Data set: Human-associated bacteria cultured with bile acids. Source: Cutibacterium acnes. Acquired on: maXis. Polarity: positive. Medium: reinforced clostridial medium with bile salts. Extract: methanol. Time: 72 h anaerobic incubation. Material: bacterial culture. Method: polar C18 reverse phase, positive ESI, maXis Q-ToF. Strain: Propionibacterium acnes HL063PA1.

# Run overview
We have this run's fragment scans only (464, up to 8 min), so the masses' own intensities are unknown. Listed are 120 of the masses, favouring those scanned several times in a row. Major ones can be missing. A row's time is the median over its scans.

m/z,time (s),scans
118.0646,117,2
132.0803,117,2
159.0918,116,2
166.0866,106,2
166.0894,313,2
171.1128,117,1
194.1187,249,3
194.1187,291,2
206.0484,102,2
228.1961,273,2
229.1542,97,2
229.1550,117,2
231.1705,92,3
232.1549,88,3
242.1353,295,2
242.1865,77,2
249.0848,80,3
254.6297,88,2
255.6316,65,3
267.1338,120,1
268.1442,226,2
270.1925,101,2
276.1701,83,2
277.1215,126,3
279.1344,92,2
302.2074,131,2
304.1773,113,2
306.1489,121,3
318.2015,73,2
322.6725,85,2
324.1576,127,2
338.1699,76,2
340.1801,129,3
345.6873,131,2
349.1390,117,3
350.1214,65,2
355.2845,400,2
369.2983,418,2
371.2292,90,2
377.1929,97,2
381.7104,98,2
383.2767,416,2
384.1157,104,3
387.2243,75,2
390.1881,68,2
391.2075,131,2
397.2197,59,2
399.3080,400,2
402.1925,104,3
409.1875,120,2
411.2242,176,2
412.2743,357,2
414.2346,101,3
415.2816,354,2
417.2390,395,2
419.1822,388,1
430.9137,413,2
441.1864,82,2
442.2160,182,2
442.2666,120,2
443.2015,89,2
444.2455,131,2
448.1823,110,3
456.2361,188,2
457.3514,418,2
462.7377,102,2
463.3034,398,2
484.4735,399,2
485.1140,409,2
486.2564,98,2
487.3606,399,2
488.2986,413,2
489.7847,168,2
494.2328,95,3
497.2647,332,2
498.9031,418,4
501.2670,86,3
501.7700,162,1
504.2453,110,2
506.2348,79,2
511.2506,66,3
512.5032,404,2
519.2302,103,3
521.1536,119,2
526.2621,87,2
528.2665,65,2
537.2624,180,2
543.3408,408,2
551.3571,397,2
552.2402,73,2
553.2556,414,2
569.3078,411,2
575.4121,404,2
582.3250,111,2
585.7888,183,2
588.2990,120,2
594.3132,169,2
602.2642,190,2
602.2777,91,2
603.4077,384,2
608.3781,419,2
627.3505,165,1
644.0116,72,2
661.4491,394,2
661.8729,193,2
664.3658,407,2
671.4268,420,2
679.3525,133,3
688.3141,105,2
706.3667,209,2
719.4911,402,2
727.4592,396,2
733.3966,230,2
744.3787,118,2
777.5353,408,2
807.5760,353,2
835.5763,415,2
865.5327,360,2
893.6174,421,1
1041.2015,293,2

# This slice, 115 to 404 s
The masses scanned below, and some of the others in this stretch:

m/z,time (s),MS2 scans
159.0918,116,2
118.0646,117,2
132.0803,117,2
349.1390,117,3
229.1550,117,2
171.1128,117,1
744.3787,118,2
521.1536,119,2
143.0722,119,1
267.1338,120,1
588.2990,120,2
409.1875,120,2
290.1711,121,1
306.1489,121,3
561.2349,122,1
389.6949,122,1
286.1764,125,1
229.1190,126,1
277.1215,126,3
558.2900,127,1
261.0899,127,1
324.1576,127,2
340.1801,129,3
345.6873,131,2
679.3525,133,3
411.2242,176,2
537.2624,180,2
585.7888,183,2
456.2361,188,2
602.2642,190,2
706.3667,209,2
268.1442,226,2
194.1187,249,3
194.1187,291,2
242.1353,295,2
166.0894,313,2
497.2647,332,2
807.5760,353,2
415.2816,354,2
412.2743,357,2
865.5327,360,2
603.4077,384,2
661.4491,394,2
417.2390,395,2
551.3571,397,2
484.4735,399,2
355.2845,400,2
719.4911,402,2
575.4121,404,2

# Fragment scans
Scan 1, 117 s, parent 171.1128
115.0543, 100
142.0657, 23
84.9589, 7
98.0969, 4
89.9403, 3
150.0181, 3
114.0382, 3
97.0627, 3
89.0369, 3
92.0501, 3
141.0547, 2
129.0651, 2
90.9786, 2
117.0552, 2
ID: Ion formula probably C8H15N2O2+. Some main peaks are unassigned, so the spectrum may be mixed.

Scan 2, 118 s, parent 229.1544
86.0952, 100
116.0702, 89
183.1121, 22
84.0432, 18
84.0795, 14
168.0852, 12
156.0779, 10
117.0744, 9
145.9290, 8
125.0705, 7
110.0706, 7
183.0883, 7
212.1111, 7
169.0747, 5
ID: Ion C11H21N2O3+, likely [M+H]+ of C11H20N2O3; structure open.

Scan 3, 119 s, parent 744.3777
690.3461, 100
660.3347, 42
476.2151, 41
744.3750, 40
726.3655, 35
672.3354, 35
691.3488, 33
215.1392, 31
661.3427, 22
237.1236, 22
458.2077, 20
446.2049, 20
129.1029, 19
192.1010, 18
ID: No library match. Ranked ion formulas (unconfirmed): C43H55ClN3O6+, score 0.10. Precursor loses H2O to 726.3655, 3 H2O to 690.3461. Fragments with one fitting formula: 129.1029 C6H13N2O+.

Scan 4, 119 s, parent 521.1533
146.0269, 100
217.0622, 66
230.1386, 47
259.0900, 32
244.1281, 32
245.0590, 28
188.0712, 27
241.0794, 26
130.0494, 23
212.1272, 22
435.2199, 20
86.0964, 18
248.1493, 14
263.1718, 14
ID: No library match. No confident formula. Fragments with one fitting formula: 130.0494 C5H8NO3+, 86.0964 C5H12N+.

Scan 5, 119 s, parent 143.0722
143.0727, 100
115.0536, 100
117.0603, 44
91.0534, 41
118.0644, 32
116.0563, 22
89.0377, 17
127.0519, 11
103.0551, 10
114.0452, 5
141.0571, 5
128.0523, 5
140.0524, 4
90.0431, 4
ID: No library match. No confident formula. Fragments with one fitting formula: 115.0536 C9H7+, 103.0551 C8H7+, 89.0377 C7H5+.

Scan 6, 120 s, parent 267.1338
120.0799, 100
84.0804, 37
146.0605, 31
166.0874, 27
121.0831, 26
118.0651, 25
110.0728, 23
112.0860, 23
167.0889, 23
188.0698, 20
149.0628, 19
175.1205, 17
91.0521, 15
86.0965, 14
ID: Ion C13H19N2O4+, likely [M+H]+ of C13H18N2O4; structure open. Likely class: Carboxylic acids and derivatives. A better scan would help confirm this.

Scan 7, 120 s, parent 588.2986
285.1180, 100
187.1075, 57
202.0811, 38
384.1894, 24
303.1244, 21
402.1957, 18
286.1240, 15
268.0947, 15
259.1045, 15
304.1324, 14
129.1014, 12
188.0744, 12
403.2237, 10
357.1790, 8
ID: Ion formula probably C24H42N7O10+. A better scan would help confirm this.

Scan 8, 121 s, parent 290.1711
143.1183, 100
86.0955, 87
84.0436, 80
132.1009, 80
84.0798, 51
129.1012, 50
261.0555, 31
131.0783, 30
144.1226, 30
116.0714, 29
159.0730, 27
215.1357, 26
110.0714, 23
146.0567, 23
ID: Ion formula probably C12H24N3O5+.

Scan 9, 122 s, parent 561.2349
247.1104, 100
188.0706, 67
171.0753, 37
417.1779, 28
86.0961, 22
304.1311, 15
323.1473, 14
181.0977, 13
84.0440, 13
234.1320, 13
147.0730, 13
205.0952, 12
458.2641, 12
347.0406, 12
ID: [M+NH4]+ of C23H34N3O10P; probably phosphoramidon, CC(C)CC(NP(=O)(O)OC1OC(C)C(O)C(O)C1O)C(=O)NC(Cc1c[nH]c2ccccc12)C(=O)O or a near isomer. A better scan would help confirm this.
Structure candidates for C23H34N3O10P [M+NH4]+, most likely first:
phosphoramidon, CC(C)CC(NP(=O)(O)OC1OC(C)C(O)C(O)C1O)C(=O)NC(Cc1c[nH]c2ccccc12)C(=O)O: 0.40
not listed: 0.60

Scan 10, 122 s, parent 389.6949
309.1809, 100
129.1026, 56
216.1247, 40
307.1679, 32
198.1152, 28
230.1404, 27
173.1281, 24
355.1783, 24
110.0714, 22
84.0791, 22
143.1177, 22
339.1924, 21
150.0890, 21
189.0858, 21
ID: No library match. No confident formula. Fragments with one fitting formula: 129.1026 C6H13N2O+.

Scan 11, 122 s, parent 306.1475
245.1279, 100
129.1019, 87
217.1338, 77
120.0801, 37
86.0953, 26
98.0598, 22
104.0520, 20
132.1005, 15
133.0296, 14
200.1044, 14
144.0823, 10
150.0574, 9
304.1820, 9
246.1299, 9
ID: Ion formula probably C12H24N3O4S+. A better scan would help confirm this.

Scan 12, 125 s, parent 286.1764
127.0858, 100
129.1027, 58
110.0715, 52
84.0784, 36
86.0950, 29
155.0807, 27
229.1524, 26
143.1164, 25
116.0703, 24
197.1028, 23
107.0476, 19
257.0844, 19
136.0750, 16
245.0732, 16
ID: Ion formula probably C13H24N3O4+.

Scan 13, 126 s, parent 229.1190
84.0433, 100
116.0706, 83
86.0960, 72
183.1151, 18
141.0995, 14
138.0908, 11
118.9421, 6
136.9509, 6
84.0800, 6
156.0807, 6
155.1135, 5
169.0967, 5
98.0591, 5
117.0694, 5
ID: Ion formula C10H17N2O4+; adduct and structure open. Likely class: Carboxylic acids and derivatives. A better scan would help confirm this.

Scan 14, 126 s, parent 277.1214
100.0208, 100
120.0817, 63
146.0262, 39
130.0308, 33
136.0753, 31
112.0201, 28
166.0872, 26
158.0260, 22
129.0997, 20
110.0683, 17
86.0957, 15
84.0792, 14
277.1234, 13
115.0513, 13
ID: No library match. Ranked ion formulas (unconfirmed): C11H21N2O4S+, score 0.15. Fragments with one fitting formula: 120.0817 C8H10N+, 86.0957 C5H12N+.

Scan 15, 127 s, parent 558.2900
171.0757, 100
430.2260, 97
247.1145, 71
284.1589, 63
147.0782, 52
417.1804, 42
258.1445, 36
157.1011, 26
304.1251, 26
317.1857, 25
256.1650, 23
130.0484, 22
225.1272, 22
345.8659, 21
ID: Ion C23H40N7O9+, likely [M+H]+ of C23H39N7O9; structure open. A better scan would help confirm this.

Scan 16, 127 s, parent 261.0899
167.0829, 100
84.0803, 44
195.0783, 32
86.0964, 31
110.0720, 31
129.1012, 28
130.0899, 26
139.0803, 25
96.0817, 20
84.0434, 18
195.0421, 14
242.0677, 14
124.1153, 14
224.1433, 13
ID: Ion formula probably C10H17N2O4S+. A better scan would help confirm this.

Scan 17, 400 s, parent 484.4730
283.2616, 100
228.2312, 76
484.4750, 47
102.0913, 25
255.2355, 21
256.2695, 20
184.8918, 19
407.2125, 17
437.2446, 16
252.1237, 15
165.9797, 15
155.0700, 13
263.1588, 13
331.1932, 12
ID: Ion formula probably C30H62NO3+.

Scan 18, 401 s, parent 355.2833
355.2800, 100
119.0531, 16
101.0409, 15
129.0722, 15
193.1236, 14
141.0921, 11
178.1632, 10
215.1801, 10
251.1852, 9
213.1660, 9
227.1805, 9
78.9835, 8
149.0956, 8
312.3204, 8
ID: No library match. No confident formula.

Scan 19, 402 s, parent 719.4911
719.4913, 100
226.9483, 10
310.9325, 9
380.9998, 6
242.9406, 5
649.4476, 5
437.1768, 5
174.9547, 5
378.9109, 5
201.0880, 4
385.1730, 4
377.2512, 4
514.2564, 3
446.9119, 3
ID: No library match. No confident formula.

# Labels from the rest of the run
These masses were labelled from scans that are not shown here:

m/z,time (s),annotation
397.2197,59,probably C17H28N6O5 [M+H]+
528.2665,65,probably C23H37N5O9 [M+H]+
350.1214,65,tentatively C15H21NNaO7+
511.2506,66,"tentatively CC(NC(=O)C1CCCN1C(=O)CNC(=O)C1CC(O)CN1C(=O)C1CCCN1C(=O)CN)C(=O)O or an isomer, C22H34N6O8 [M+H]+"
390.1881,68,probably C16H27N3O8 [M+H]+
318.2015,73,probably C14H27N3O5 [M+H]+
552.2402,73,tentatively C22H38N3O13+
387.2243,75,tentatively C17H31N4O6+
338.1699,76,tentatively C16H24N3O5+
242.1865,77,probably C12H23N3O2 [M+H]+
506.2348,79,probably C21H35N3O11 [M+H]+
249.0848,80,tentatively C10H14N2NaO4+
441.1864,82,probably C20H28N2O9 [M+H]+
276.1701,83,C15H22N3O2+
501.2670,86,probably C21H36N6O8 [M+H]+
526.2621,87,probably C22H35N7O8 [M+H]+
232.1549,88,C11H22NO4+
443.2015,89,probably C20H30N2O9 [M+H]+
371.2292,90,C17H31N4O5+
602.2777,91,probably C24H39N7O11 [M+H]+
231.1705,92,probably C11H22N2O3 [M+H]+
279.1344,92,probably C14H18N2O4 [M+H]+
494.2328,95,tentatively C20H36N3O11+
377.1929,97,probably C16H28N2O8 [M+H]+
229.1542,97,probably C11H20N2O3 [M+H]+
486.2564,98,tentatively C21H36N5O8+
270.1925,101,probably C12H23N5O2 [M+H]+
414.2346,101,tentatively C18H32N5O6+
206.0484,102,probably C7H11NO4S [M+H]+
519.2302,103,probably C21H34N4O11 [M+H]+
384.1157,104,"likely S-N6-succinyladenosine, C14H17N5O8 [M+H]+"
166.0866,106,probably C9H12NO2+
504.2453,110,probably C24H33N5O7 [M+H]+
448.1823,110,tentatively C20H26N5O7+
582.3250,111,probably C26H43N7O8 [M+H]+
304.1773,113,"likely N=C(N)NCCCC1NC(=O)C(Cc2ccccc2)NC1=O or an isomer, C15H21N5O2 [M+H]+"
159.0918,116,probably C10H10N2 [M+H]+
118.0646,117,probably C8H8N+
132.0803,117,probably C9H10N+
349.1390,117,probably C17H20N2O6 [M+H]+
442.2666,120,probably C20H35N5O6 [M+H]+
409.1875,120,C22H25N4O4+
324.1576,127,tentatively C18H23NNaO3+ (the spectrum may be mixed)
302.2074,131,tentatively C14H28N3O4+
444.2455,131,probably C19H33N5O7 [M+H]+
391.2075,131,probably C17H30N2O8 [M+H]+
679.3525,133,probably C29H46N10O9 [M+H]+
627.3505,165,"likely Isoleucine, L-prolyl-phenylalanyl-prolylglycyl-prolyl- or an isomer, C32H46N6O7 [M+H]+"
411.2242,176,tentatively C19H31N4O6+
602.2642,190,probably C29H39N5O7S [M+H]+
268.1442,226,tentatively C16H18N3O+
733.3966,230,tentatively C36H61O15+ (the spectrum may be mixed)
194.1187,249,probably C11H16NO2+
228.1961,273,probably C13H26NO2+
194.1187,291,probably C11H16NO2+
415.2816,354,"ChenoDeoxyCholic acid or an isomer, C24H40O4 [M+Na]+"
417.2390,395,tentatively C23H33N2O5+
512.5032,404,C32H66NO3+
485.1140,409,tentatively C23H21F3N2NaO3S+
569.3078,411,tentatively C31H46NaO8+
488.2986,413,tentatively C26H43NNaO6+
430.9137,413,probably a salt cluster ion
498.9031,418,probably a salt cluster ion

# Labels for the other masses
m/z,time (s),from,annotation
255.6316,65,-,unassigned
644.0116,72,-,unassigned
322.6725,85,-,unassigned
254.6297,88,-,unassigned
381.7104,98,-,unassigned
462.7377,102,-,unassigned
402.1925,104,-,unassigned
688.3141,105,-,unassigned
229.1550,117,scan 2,probably C11H20N2O3 [M+H]+
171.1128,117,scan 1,tentatively C8H15N2O2+ (the spectrum may be mixed)
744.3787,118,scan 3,unassigned
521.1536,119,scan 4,unassigned
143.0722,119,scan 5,unassigned
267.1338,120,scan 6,probably C13H18N2O4 [M+H]+
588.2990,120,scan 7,tentatively C24H42N7O10+
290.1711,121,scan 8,tentatively C12H24N3O5+
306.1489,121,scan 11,tentatively C12H24N3O4S+
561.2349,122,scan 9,"likely phosphoramidon or an isomer, C23H34N3O10P [M+NH4]+"
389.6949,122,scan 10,unassigned
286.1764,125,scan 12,tentatively C13H24N3O4+
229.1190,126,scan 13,probably C10H17N2O4+
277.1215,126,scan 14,unassigned
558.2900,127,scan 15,probably C23H39N7O9 [M+H]+
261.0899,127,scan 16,tentatively C10H17N2O4S+
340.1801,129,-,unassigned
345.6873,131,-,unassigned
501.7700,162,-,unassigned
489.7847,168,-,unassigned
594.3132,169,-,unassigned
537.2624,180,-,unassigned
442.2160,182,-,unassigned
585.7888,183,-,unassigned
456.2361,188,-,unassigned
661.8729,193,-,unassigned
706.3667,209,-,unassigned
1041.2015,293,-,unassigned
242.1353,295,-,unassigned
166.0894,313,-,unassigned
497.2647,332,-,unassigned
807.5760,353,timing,probably [2M+Na]+ of the molecule that gives 415.2816 (ChenoDeoxyCholic acid or an isomer)
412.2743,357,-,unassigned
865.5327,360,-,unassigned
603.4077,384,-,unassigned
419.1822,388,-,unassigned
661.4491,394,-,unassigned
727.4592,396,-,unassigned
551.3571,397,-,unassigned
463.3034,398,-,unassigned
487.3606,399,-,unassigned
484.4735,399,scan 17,tentatively C30H62NO3+
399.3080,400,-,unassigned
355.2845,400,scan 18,unassigned
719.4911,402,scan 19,unassigned
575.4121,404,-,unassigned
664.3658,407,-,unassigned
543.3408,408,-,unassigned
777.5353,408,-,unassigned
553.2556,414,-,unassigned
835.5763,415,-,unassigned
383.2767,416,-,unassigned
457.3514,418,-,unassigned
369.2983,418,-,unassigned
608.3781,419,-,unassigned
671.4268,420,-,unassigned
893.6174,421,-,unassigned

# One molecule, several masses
- At 354 s, 2 masses probably come from one molecule, ChenoDeoxyCholic acid or an isomer (C24H40O4): 415.2816 [M+Na]+ and 807.5760 [2M+Na]+.